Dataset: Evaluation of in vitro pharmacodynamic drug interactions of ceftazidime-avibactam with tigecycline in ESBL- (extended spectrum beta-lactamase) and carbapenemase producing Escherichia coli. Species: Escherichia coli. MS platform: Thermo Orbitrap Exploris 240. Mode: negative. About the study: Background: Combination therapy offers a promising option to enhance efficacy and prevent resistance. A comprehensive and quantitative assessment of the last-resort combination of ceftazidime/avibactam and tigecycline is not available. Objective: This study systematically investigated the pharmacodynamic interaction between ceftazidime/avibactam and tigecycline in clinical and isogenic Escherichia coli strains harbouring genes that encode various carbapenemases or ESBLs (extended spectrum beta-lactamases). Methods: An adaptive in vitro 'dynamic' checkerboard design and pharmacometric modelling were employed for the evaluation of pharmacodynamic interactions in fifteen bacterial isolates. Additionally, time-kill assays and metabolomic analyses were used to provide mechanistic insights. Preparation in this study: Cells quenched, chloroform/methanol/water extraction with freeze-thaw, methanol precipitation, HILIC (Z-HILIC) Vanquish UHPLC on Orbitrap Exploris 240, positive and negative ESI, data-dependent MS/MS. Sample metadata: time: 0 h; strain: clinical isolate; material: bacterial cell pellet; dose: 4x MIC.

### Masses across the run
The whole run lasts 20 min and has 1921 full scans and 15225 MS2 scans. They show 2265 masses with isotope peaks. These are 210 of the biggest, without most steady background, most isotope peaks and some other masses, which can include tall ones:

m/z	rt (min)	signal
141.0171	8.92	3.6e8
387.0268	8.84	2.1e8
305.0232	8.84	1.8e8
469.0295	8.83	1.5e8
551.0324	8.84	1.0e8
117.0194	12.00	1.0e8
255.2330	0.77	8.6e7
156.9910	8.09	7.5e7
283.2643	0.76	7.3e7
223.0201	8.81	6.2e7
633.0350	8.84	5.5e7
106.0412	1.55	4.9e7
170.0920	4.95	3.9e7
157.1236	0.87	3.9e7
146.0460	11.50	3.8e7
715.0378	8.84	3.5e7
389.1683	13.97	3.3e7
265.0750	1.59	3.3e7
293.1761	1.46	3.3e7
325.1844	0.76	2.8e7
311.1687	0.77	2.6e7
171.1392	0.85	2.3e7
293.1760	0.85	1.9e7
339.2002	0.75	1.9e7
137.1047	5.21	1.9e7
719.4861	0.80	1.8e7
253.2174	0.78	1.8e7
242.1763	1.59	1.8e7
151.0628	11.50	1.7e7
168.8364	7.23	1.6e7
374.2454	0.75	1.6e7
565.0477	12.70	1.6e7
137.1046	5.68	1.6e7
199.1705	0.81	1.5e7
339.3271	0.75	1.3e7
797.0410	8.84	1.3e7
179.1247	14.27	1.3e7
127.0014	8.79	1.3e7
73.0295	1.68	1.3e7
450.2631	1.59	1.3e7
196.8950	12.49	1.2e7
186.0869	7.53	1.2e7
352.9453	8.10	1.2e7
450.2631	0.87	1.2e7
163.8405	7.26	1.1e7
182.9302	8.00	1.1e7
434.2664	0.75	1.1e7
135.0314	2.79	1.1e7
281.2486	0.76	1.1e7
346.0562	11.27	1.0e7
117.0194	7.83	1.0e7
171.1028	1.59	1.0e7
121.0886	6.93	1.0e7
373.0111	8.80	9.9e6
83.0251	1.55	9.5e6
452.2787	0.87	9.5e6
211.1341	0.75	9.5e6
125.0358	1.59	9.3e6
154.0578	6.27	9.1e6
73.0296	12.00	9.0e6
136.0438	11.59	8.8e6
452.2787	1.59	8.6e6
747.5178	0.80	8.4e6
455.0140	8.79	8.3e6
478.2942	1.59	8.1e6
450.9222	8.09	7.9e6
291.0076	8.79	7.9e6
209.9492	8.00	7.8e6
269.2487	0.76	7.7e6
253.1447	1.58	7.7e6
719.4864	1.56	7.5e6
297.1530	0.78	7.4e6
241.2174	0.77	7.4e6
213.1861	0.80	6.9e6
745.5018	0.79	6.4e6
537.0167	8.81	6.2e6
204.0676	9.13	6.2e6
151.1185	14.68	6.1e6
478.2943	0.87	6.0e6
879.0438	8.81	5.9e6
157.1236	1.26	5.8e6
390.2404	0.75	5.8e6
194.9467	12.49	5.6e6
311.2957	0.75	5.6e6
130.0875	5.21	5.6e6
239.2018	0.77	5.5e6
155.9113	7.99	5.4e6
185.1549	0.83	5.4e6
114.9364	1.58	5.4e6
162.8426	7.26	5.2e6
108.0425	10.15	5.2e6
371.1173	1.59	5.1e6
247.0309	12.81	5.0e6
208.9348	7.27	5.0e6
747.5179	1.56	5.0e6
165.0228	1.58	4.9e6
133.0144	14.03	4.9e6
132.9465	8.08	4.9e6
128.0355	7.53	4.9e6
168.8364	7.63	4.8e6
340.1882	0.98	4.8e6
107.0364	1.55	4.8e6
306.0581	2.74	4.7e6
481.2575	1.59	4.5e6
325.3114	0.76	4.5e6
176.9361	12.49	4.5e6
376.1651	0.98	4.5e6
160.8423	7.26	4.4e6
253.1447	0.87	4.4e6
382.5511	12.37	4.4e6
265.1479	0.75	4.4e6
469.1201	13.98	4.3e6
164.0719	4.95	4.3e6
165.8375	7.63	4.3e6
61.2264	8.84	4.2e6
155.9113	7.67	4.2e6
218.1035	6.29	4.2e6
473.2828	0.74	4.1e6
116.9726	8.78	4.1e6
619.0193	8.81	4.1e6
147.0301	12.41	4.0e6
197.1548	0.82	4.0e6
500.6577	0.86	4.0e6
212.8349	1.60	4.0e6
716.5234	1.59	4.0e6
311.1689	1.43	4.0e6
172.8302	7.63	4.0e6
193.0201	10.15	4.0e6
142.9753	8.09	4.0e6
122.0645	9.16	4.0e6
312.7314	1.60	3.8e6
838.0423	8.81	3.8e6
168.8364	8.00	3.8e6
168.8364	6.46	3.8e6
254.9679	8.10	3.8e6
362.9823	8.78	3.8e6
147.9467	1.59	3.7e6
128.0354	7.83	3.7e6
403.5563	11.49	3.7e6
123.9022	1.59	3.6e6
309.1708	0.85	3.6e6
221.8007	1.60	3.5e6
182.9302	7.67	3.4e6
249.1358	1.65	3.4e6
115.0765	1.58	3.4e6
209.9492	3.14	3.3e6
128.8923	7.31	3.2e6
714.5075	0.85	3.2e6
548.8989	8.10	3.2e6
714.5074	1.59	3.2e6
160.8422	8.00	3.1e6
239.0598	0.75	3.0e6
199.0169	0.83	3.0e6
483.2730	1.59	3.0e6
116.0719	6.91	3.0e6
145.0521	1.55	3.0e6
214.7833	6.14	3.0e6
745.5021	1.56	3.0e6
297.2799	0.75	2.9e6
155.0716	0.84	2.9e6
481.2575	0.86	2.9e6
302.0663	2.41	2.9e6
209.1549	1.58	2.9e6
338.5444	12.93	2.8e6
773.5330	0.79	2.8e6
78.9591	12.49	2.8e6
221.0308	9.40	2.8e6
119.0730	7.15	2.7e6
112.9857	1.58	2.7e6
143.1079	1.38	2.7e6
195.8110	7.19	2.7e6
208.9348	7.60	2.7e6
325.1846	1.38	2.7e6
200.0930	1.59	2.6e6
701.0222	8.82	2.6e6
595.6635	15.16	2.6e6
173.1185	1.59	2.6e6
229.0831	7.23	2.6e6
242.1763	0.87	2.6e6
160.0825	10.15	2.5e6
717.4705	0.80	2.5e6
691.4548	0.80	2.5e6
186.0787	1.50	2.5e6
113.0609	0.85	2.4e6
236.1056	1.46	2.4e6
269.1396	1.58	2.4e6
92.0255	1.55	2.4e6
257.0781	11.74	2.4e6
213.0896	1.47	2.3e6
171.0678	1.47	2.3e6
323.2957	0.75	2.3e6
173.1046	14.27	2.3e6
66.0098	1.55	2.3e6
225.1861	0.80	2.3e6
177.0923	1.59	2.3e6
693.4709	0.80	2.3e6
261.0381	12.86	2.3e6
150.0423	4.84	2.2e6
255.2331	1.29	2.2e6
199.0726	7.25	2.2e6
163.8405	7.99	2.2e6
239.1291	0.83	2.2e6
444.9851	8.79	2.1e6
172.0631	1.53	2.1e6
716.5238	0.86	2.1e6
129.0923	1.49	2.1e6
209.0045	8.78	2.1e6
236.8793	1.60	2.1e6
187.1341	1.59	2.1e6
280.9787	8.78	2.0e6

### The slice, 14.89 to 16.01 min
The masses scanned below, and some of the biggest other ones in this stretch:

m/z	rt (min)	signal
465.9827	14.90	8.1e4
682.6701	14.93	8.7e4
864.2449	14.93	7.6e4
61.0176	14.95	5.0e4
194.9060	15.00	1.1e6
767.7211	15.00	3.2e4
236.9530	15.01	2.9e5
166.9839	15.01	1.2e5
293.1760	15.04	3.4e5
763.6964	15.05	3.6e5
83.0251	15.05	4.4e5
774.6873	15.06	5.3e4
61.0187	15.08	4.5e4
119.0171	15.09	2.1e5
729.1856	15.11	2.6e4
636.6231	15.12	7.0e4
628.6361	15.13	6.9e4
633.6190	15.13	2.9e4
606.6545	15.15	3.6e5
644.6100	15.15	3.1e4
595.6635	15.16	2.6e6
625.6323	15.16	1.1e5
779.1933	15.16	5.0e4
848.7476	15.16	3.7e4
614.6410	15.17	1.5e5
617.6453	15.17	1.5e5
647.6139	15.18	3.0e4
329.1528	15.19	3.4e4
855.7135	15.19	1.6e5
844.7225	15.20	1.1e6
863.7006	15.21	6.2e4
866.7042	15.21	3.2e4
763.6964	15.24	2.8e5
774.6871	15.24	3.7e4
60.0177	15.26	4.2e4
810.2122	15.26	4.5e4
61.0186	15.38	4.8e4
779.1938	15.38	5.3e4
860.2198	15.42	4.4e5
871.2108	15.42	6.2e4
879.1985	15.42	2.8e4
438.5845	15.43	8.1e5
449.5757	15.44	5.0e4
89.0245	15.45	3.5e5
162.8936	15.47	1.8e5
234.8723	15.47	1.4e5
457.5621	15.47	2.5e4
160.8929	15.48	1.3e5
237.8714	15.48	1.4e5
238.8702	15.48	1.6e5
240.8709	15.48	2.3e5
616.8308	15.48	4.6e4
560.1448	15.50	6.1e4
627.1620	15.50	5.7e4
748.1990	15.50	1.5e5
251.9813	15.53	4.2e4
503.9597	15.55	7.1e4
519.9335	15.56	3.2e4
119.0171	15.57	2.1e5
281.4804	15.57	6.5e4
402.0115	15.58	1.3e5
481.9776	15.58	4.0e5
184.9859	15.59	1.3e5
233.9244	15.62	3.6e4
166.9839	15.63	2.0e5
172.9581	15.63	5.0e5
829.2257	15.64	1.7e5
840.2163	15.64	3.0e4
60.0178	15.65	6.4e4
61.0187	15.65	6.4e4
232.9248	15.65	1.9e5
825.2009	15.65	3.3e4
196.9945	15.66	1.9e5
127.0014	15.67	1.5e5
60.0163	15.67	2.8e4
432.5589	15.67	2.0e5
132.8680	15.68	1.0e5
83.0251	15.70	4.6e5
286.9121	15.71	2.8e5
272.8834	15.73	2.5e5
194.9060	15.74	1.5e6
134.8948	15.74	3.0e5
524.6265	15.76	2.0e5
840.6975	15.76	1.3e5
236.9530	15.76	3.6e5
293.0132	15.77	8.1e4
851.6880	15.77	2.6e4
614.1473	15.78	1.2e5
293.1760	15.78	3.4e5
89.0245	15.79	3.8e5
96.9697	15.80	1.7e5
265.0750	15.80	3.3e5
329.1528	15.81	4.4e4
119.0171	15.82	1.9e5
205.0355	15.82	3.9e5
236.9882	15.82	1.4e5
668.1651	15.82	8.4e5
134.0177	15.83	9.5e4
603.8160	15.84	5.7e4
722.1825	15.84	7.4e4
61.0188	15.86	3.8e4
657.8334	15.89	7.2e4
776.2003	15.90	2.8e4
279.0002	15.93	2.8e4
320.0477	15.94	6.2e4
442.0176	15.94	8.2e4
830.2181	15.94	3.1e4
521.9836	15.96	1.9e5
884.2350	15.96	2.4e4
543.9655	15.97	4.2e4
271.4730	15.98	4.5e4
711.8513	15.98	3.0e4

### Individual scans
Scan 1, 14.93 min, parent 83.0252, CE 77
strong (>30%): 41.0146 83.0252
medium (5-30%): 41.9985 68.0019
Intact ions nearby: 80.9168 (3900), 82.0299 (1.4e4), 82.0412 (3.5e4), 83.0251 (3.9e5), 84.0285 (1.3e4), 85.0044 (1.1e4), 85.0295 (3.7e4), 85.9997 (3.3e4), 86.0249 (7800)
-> C3H3N2O-; most likely C3H4N2O as [M-H]-. No structure assigned.
Candidates for C3H4N2O [M-H]-, with the chance of each: 0.37 N-cyanoacetamide, CC(=O)NC#N | 0.63 other
Peak formulas, by exact mass: 41.9985 = CNO- loss of C2H3N | 68.0019 = C2N2O-• | 83.0252 = C3H3N2O- precursor

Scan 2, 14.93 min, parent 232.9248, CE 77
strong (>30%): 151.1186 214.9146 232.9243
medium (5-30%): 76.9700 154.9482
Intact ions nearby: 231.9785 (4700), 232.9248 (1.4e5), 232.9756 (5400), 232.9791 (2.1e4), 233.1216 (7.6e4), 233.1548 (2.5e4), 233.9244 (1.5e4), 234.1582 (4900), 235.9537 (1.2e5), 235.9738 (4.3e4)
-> Reads as inorganic or metal-containing ion.

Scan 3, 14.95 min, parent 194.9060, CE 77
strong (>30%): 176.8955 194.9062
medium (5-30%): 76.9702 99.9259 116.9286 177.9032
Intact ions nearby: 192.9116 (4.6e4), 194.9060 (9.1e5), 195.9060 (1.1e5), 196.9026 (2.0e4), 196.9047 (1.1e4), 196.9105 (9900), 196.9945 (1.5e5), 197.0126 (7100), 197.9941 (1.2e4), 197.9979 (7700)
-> Reads as inorganic or metal-containing ion.

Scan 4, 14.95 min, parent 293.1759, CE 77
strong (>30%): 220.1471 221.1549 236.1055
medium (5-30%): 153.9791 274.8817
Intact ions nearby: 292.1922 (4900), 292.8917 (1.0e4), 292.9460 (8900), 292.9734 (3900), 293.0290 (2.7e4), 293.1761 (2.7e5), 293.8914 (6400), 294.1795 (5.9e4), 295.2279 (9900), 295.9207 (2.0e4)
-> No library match. Candidate ion formulas, none certain: C17H25O4- 0.86. The first would be C15H22O2 as [M+CH3COO]-.

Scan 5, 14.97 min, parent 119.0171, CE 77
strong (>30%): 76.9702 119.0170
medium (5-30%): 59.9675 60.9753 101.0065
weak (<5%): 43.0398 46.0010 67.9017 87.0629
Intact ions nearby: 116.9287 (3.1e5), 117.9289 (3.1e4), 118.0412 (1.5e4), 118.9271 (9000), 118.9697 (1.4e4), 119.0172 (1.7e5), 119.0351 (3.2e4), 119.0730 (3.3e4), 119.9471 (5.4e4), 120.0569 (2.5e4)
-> Tentative composition C4H7O2S-. Class: Sulfonyls.
Peak formulas, by exact mass: 60.9753 = CHOS- loss of C3H6O | 76.9702 = CHO2S- loss of C3H6 | 101.0065 = C4H5OS- loss of H2O | 119.0170 = C4H7O2S- precursor

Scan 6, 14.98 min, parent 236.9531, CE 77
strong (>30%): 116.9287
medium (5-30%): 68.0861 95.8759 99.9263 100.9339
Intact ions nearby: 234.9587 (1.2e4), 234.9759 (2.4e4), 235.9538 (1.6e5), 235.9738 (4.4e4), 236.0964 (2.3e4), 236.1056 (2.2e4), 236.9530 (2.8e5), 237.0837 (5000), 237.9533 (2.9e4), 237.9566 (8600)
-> Reads as inorganic or metal-containing ion. A better scan would help confirm this.

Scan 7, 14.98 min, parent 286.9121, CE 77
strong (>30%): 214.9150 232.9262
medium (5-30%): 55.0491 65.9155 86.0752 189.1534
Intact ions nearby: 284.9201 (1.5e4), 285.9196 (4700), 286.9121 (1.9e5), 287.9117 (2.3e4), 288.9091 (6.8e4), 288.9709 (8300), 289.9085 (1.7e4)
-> Reads as inorganic or metal-containing ion.

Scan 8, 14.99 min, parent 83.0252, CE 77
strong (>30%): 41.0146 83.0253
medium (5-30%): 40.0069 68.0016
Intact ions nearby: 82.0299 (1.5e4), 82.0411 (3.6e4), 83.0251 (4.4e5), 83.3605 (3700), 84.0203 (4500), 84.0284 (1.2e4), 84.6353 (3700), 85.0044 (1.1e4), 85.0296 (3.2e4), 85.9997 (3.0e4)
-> C3H3N2O-; most likely C3H4N2O as [M-H]-. No structure assigned.
Candidates for C3H4N2O [M-H]-, with the chance of each: 0.43 N-cyanoacetamide, CC(=O)NC#N | 0.57 other
Peak formulas, by exact mass: 68.0016 = C2N2O-• | 83.0253 = C3H3N2O- precursor

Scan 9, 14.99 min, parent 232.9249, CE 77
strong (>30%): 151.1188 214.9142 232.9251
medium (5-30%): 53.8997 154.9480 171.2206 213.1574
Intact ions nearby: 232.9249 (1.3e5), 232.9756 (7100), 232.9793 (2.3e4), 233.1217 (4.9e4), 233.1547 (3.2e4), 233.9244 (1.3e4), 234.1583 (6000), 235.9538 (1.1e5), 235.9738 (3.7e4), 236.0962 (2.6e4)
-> Reads as inorganic or metal-containing ion.

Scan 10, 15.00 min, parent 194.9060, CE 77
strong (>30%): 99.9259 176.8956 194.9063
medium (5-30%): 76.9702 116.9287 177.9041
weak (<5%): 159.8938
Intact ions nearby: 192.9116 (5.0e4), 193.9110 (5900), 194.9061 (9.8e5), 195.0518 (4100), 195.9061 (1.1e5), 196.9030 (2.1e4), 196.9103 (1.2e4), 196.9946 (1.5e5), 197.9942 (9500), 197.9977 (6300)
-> Reads as inorganic or metal-containing ion.

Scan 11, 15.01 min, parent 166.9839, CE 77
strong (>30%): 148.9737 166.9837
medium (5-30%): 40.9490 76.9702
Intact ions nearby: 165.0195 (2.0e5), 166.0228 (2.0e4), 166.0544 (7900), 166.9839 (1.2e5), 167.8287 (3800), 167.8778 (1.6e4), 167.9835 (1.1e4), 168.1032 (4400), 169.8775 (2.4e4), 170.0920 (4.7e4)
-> Tentative composition C4H7O3S2-. A better scan would help confirm this.
Peak formulas, by exact mass: 76.9702 = CHO2S- loss of C3H6OS | 148.9737 = C4H5O2S2- loss of H2O | 166.9837 = C4H7O3S2- precursor

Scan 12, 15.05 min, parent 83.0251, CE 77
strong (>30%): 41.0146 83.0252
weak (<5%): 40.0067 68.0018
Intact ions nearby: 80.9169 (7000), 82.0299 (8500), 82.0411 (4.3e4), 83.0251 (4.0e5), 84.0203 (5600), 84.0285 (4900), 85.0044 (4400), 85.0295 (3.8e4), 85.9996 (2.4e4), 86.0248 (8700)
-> C3H3N2O-; most likely C3H4N2O as [M-H]-. No structure assigned.
Candidates for C3H4N2O [M-H]-, with the chance of each: 0.43 N-cyanoacetamide, CC(=O)NC#N | 0.57 other
Peak formulas, by exact mass: 68.0018 = C2N2O-• | 83.0252 = C3H3N2O- precursor

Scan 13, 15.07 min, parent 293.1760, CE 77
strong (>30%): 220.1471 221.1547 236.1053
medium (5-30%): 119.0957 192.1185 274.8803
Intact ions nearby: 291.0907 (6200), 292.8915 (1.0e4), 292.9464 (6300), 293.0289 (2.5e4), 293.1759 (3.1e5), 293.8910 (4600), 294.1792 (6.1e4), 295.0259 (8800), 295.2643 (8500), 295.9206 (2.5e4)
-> Formula only (level 4): ion C17H25O4-; adduct uncertain.
Peak formulas, by exact mass: 220.1471 = C14H20O2-• | 221.1547 = C14H21O2- loss of C3H4O2 | 236.1053 = C13H16O4-•

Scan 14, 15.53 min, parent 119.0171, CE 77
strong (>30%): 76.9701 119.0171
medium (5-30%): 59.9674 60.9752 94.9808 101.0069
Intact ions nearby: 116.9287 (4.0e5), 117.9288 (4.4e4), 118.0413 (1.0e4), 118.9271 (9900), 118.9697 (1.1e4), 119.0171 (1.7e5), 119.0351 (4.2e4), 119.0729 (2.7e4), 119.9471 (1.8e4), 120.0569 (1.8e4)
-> Tentative composition C4H7O2S-.
Peak formulas, by exact mass: 60.9752 = CHOS- loss of C3H6O | 76.9701 = CHO2S- loss of C3H6 | 101.0069 = C4H5OS- loss of H2O | 119.0171 = C4H7O2S- precursor

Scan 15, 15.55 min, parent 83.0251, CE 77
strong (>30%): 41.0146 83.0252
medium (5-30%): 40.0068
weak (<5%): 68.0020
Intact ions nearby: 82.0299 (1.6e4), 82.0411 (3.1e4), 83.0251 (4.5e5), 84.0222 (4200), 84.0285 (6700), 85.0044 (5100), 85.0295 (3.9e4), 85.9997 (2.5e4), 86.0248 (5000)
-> C3H3N2O-; most likely C3H4N2O as [M-H]-. No structure assigned.
Candidates for C3H4N2O [M-H]-, with the chance of each: 0.43 N-cyanoacetamide, CC(=O)NC#N | 0.57 other
Peak formulas, by exact mass: 68.0020 = C2N2O-• | 83.0252 = C3H3N2O- precursor

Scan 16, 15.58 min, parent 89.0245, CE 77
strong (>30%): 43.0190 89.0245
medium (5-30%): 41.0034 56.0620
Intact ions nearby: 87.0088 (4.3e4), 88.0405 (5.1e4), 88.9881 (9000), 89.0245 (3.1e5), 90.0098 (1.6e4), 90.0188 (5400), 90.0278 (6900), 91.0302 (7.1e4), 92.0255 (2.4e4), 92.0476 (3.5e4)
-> Composition C3H5O3-; not identified further.
Peak formulas, by exact mass: 41.0034 = C2HO- loss of CH4O2 | 43.0190 = C2H3O- loss of CH2O2 | 89.0245 = C3H5O3- precursor

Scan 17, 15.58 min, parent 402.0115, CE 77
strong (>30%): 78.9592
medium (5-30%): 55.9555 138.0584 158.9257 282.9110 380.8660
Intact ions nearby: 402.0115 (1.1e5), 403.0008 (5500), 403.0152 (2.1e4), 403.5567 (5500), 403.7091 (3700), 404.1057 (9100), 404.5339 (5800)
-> Tentatively Cytidine 5'-diphosphate, N=c1ccn(C2OC(COP(=O)(O)OP(=O)(O)O)C(O)C2O)c(O)n1 (C9H15N3O11P2, [M-H]-).
Candidates for C9H15N3O11P2 [M-H]-, with the chance of each: 0.61 Cytidine 5'-diphosphate, N=c1ccn(C2OC(COP(=O)(O)OP(=O)(O)O)C(O)C2O)c(O)n1 | 0.04 NC1C(O)C(COP(=O)(O)OP(=O)(O)O)OC1n1ccc(=O)[nH]c1=O | 0.35 other
Peak formulas, by exact mass: 78.9592 = O3P-

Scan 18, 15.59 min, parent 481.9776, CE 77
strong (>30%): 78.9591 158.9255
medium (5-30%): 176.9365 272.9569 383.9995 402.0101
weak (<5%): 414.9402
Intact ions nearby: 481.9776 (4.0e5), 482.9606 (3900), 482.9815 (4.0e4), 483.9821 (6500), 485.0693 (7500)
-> [M-H]- of Cytidine triphosphate (C9H16N3O14P3); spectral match. Nc1ccn(C2OC(COP(=O)(O)OP(=O)(O)OP(=O)(O)O)C(O)C2O)c(=O)n1 Isomers are not excluded.
Peak formulas, by exact mass: 78.9591 = O3P- metaphosphate | 272.9569 = C5H7O9P2-

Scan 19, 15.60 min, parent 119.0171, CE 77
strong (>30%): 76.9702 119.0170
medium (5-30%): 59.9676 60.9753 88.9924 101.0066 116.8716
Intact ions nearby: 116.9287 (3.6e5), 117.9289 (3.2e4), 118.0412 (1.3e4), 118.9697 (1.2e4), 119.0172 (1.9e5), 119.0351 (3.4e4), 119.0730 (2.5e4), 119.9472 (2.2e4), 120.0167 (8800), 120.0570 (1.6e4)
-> Tentative composition C4H7O2S-. Class: Sulfonyls.
Peak formulas, by exact mass: 60.9753 = CHOS- loss of C3H6O | 76.9702 = CHO2S- loss of C3H6 | 101.0066 = C4H5OS- loss of H2O | 119.0170 = C4H7O2S- precursor

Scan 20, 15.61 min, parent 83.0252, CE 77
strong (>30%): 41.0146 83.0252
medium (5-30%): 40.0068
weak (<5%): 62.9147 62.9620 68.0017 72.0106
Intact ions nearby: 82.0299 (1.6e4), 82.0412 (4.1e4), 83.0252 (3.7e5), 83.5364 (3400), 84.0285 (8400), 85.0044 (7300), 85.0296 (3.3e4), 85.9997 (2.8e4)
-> C3H3N2O-; most likely C3H4N2O as [M-H]-. No structure assigned.
Candidates for C3H4N2O [M-H]-, with the chance of each: 0.43 N-cyanoacetamide, CC(=O)NC#N | 0.57 other
Peak formulas, by exact mass: 68.0017 = C2N2O-• | 83.0252 = C3H3N2O- precursor

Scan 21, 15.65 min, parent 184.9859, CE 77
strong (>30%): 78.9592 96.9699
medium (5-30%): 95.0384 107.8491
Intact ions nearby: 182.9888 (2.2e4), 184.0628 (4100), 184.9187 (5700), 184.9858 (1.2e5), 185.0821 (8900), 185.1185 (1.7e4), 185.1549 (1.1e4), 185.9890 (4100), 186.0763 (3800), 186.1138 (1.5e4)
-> C3H6O7P-; most likely C3H7O7P as [M-H]-. No structure assigned.
Peak formulas, by exact mass: 78.9592 = O3P- loss of C3H6O4 | 96.9699 = H2O4P- loss of C3H4O3

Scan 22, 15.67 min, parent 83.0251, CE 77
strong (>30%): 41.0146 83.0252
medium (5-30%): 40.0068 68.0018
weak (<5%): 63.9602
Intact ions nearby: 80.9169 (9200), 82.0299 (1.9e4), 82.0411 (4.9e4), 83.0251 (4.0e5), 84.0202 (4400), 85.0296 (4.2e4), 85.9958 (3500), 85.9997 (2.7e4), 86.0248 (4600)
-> C3H3N2O-; most likely C3H4N2O as [M-H]-. No structure assigned.
Candidates for C3H4N2O [M-H]-, with the chance of each: 0.43 N-cyanoacetamide, CC(=O)NC#N | 0.57 other
Peak formulas, by exact mass: 68.0018 = C2N2O-• | 83.0252 = C3H3N2O- precursor

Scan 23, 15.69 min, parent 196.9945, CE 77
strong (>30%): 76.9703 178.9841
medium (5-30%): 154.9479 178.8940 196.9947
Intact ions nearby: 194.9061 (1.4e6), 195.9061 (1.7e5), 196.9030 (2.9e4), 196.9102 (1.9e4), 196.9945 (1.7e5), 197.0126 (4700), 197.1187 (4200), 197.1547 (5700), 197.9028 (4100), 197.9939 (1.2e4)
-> Reads as inorganic or metal-containing ion.

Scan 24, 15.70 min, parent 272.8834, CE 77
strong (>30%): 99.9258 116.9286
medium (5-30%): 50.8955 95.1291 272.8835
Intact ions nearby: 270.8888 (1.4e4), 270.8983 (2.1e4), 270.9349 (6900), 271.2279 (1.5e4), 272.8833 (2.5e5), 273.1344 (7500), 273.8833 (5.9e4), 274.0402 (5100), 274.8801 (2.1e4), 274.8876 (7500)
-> Reads as inorganic or metal-containing ion.

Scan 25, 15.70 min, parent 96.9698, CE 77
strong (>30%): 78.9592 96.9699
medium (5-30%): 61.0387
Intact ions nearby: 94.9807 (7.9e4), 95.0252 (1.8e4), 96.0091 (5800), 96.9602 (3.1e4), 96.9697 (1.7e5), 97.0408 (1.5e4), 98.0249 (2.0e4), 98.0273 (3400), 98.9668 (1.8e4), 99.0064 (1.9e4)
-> Tentative composition CH2ClO3-. A better scan would help confirm this.
Candidates for CH3ClO3 [M-H]-, with the chance of each: 0.22 chloromethanetriol, OC(O)(O)Cl | 0.78 other
Peak formulas, by exact mass: 78.9592 = CClO2- loss of H2O | 96.9699 = CH2ClO3- precursor

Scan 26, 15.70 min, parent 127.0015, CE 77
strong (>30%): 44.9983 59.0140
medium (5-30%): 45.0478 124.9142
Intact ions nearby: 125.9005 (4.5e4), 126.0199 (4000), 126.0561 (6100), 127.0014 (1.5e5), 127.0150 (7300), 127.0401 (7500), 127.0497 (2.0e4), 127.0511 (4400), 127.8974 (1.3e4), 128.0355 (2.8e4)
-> Likely salt cluster ion: C3H4O4Na-.

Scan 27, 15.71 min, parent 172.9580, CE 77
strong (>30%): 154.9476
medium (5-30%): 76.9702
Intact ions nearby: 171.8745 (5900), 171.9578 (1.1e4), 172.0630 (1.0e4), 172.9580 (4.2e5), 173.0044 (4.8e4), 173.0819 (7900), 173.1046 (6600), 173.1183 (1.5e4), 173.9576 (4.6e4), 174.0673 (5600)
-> Reads as inorganic or metal-containing ion.

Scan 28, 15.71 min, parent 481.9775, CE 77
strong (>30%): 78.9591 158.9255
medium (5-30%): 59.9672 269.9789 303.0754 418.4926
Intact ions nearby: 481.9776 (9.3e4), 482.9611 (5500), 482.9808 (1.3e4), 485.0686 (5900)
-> Tentatively Cytidine triphosphate, Nc1ccn(C2OC(COP(=O)(O)OP(=O)(O)OP(=O)(O)O)C(O)C2O)c(=O)n1 (C9H16N3O14P3, [M-H]-). Much of the strong signal is not assigned to this ion.

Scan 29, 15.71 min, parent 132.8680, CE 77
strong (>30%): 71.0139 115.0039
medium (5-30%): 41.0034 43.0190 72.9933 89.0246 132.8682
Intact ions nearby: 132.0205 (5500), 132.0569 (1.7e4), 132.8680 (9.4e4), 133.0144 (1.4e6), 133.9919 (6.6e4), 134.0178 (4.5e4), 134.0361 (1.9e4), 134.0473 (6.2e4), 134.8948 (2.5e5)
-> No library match. No formula scored well. The spectrum may be mixed.

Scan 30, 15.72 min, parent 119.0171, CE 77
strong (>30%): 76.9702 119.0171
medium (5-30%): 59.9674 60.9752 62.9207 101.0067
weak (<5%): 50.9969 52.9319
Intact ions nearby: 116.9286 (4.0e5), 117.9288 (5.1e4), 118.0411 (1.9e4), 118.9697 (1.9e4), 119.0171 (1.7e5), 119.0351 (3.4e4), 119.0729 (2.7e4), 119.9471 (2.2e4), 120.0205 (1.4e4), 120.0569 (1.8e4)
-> Tentative composition C4H7O2S-. Class: Sulfonyls.
Peak formulas, by exact mass: 60.9752 = CHOS- loss of C3H6O | 76.9702 = CHO2S- loss of C3H6 | 101.0067 = C4H5OS- loss of H2O | 119.0171 = C4H7O2S- precursor

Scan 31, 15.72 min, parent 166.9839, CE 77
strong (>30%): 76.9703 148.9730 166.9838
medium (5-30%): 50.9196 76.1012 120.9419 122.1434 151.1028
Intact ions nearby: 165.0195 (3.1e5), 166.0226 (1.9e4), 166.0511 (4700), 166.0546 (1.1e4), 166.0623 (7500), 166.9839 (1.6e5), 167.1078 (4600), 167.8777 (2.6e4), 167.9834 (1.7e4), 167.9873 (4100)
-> Reads as inorganic or metal-containing ion.

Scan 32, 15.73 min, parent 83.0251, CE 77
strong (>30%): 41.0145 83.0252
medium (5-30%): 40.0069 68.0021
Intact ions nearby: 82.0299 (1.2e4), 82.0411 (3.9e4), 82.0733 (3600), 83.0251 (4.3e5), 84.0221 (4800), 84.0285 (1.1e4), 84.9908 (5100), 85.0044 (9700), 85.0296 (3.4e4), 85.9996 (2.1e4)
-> C3H3N2O-; most likely C3H4N2O as [M-H]-. No structure assigned.
Candidates for C3H4N2O [M-H]-, with the chance of each: 0.43 N-cyanoacetamide, CC(=O)NC#N | 0.57 other
Peak formulas, by exact mass: 68.0021 = C2N2O-• | 83.0252 = C3H3N2O- precursor

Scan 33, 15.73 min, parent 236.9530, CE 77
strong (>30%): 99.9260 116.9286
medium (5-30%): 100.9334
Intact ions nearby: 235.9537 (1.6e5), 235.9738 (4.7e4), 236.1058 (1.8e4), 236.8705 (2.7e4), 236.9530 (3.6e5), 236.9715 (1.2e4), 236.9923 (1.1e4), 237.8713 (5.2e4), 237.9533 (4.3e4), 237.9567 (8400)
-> Reads as inorganic or metal-containing ion. A better scan would help confirm this.

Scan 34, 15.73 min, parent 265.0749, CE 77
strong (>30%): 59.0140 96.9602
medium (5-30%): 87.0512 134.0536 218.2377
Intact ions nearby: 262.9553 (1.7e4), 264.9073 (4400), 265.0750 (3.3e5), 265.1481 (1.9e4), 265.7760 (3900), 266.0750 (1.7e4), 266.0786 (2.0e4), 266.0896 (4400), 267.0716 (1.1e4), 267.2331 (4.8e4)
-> Tentative composition C10H17O6S-. A better scan would help confirm this.
Peak formulas, by exact mass: 59.0140 = C2H3O2- | 96.9602 = HO4S- loss of C10H16O2

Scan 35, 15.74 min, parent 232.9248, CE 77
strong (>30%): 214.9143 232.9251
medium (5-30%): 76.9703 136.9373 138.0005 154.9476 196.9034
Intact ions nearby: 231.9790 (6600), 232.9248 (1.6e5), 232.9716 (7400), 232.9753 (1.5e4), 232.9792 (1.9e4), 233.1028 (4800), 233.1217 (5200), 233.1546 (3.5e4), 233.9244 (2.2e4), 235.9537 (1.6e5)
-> Reads as inorganic or metal-containing ion.

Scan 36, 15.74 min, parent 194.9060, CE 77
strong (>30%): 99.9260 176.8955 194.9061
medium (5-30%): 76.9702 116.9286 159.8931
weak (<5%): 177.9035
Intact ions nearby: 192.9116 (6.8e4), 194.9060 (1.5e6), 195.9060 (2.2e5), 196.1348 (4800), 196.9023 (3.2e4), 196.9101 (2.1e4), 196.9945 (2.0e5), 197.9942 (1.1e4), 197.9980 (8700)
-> Reads as inorganic or metal-containing ion.

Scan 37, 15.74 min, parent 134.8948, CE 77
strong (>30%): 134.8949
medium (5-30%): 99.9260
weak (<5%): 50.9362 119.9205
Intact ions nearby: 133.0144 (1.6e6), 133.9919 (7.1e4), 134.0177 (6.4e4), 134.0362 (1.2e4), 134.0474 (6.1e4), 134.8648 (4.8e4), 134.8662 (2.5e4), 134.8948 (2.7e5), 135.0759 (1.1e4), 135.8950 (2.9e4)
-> Reads as inorganic or metal-containing ion. A better scan would help confirm this.

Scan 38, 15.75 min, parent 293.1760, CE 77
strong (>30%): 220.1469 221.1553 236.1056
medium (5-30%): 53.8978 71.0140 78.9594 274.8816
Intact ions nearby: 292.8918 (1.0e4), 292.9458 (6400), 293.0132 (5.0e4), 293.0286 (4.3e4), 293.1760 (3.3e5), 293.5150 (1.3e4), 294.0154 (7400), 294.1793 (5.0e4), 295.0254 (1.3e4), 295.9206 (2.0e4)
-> The ion is best explained as C17H25O4-.
Peak formulas, by exact mass: 71.0140 = C3H3O2- | 220.1469 = C14H20O2-• | 221.1553 = C14H21O2- loss of C3H4O2 | 236.1056 = C13H16O4-•

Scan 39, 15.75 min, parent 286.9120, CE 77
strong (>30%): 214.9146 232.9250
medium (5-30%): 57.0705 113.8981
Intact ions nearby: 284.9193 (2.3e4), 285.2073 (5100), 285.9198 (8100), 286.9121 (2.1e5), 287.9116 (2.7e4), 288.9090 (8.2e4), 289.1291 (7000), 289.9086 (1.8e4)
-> Reads as inorganic or metal-containing ion.

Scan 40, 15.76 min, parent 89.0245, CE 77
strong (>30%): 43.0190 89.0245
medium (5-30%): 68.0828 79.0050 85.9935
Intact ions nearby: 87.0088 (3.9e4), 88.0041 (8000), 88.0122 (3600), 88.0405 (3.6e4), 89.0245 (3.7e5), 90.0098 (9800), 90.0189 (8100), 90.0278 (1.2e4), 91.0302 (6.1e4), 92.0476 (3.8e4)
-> Composition C3H5O3-; not identified further.
Peak formulas, by exact mass: 43.0190 = C2H3O- loss of CH2O2 | 89.0245 = C3H5O3- precursor

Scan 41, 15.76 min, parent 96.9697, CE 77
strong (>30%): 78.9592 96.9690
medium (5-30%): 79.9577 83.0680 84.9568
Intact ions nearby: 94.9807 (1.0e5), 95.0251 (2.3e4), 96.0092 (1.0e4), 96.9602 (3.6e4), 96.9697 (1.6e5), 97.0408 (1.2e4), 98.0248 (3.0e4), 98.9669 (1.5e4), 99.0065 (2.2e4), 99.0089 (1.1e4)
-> Composition H2O4P-; not identified further. Possibly formed in the source.
Peak formulas, by exact mass: 78.9592 = O3P- loss of H2O | 96.9690 = H2O4P- precursor

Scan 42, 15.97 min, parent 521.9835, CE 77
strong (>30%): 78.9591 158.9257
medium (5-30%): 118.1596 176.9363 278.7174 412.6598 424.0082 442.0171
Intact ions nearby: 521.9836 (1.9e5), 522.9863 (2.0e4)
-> C10H15N5O14P3-; most likely C10H16N5O14P3 as [M-H]-. No structure assigned.
Candidates for C10H16N5O14P3 [M-H]-, with the chance of each: 0.11 Nc1nc2c(c(=O)[nH]1)NC1N2C2OC(COP(=O)(O)OP(=O)(O)OP(=O)(O)O)C1(O)C2O | 0.11 Guanosine triphosphate, Nc1nc2c(ncn2C2OC(COP(=O)(O)OP(=O)(O)OP(=O)(O)O)C(O)C2O)c(=O)[nH]1 | 0.10 Nc1nc2c([nH]c(=O)n2C2CC(O)C(COP(=O)(O)OP(=O)(O)OP(=O)(O)O)O2)c(=O)[nH]1 | 0.03 Nc1nc2c(ncn2C2CC(O)C(C(O)OP(=O)(O)OP(=O)(O)OP(=O)(O)O)O2)c(=O)[nH]1 | 0.03 Cc1cn(C2CC(O)C(COP(=O)(O)OP(=O)(O)OP(=O)(O)O)(N=[N+]=[N-])O2)c(=O)[nH]c1=O | 0.62 other
Peak formulas, by exact mass: 78.9591 = O3P- | 442.0171 = C10H14N5O11P2- loss of HPO3

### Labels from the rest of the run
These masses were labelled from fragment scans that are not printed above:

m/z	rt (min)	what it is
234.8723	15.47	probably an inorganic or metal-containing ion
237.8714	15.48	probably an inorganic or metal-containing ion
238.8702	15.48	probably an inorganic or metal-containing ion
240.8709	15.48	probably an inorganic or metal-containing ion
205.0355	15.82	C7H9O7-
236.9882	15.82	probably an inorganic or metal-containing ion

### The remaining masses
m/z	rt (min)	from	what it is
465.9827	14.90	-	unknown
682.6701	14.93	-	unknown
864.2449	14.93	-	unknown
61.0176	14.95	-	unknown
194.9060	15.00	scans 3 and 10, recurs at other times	probably an inorganic or metal-containing ion (perhaps background, or a peak's tail)
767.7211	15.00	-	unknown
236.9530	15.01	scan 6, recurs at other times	probably an inorganic or metal-containing ion (perhaps background, or a peak's tail)
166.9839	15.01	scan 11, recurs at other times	tentatively C4H7O3S2- (perhaps background, or a peak's tail)
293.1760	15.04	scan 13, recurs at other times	C17H25O4- (perhaps background, or a peak's tail)
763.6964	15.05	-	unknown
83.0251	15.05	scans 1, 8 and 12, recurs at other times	probably C3H4N2O [M-H]- (perhaps background, or a peak's tail)
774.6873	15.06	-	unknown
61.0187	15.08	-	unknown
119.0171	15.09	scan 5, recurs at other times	tentatively C4H7O2S- (perhaps background, or a peak's tail)
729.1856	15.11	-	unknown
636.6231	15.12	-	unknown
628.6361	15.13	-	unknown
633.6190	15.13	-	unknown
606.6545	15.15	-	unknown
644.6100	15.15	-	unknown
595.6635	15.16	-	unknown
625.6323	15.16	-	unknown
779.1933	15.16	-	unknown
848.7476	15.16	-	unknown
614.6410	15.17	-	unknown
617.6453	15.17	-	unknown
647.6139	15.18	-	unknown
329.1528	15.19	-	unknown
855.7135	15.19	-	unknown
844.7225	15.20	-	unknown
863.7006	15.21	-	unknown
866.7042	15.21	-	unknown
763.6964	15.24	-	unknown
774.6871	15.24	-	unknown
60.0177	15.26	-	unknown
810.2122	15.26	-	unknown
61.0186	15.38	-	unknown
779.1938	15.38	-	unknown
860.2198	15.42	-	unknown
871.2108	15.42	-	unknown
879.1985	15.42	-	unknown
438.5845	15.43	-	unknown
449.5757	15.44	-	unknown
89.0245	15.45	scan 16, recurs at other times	C3H5O3- (perhaps background, or a peak's tail)
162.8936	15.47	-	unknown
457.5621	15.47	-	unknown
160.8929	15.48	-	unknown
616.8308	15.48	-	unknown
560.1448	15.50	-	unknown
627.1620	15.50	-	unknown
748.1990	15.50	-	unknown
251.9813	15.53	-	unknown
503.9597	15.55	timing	probably [M+Na-2H]- of the molecule that gives 481.9776 (putatively Cytidine triphosphate)
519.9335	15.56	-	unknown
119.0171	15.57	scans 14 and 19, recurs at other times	tentatively C4H7O2S- (perhaps background, or a peak's tail)
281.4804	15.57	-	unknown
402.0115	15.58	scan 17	tentatively Cytidine 5'-diphosphate, C9H15N3O11P2 [M-H]-
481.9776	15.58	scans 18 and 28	putatively Cytidine triphosphate, C9H16N3O14P3 [M-H]-
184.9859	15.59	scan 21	probably C3H7O7P [M-H]-
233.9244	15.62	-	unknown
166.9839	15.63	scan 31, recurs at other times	probably an inorganic or metal-containing ion (perhaps background, or a peak's tail)
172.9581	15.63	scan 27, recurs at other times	probably an inorganic or metal-containing ion (perhaps background, or a peak's tail)
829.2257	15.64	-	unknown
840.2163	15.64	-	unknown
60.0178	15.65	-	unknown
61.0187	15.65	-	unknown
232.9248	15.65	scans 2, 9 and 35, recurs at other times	probably an inorganic or metal-containing ion (perhaps background, or a peak's tail)
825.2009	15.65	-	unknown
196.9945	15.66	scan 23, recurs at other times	probably an inorganic or metal-containing ion (perhaps background, or a peak's tail)
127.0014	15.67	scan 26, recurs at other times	probably a salt cluster ion (perhaps background, or a peak's tail)
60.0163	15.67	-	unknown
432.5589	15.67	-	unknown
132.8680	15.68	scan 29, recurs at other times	unknown (perhaps background, or a peak's tail)
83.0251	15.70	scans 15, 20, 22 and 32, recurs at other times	probably C3H4N2O [M-H]- (perhaps background, or a peak's tail)
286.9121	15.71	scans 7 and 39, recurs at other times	probably an inorganic or metal-containing ion (perhaps background, or a peak's tail)
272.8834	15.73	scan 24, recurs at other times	probably an inorganic or metal-containing ion (perhaps background, or a peak's tail)
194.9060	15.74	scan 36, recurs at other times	probably an inorganic or metal-containing ion (perhaps background, or a peak's tail)
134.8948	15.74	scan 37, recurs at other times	probably an inorganic or metal-containing ion (perhaps background, or a peak's tail)
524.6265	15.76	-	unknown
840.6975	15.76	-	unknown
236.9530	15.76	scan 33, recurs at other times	probably an inorganic or metal-containing ion (perhaps background, or a peak's tail)
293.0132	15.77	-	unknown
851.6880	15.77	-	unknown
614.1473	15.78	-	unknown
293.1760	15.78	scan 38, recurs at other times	C17H25O4- (perhaps background, or a peak's tail)
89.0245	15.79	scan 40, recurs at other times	C3H5O3- (perhaps background, or a peak's tail)
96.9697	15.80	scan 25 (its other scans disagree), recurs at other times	tentatively CH2ClO3- (perhaps background, or a peak's tail)
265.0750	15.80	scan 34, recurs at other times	tentatively C10H17O6S- (perhaps background, or a peak's tail)
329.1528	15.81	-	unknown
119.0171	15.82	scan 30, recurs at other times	tentatively C4H7O2S- (perhaps background, or a peak's tail)
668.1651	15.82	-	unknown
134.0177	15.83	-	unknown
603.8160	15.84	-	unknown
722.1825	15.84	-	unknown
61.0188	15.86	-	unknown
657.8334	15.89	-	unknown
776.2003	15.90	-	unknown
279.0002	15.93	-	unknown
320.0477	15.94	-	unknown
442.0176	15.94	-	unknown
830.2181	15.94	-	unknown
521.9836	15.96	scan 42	probably C10H16N5O14P3 [M-H]-
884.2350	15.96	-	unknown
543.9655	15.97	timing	probably [M+Na-2H]- of the molecule that gives 521.9836 (C10H16N5O14P3)
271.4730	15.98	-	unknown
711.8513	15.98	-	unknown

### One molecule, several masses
- At 15.58 min, 2 masses probably come from one molecule, putatively Cytidine triphosphate (C9H16N3O14P3): 481.9776 [M-H]- and 503.9597 [M+Na-2H]-.
- At 15.96 min, 2 masses probably come from one molecule, C10H16N5O14P3: 521.9836 [M-H]- and 543.9655 [M+Na-2H]-.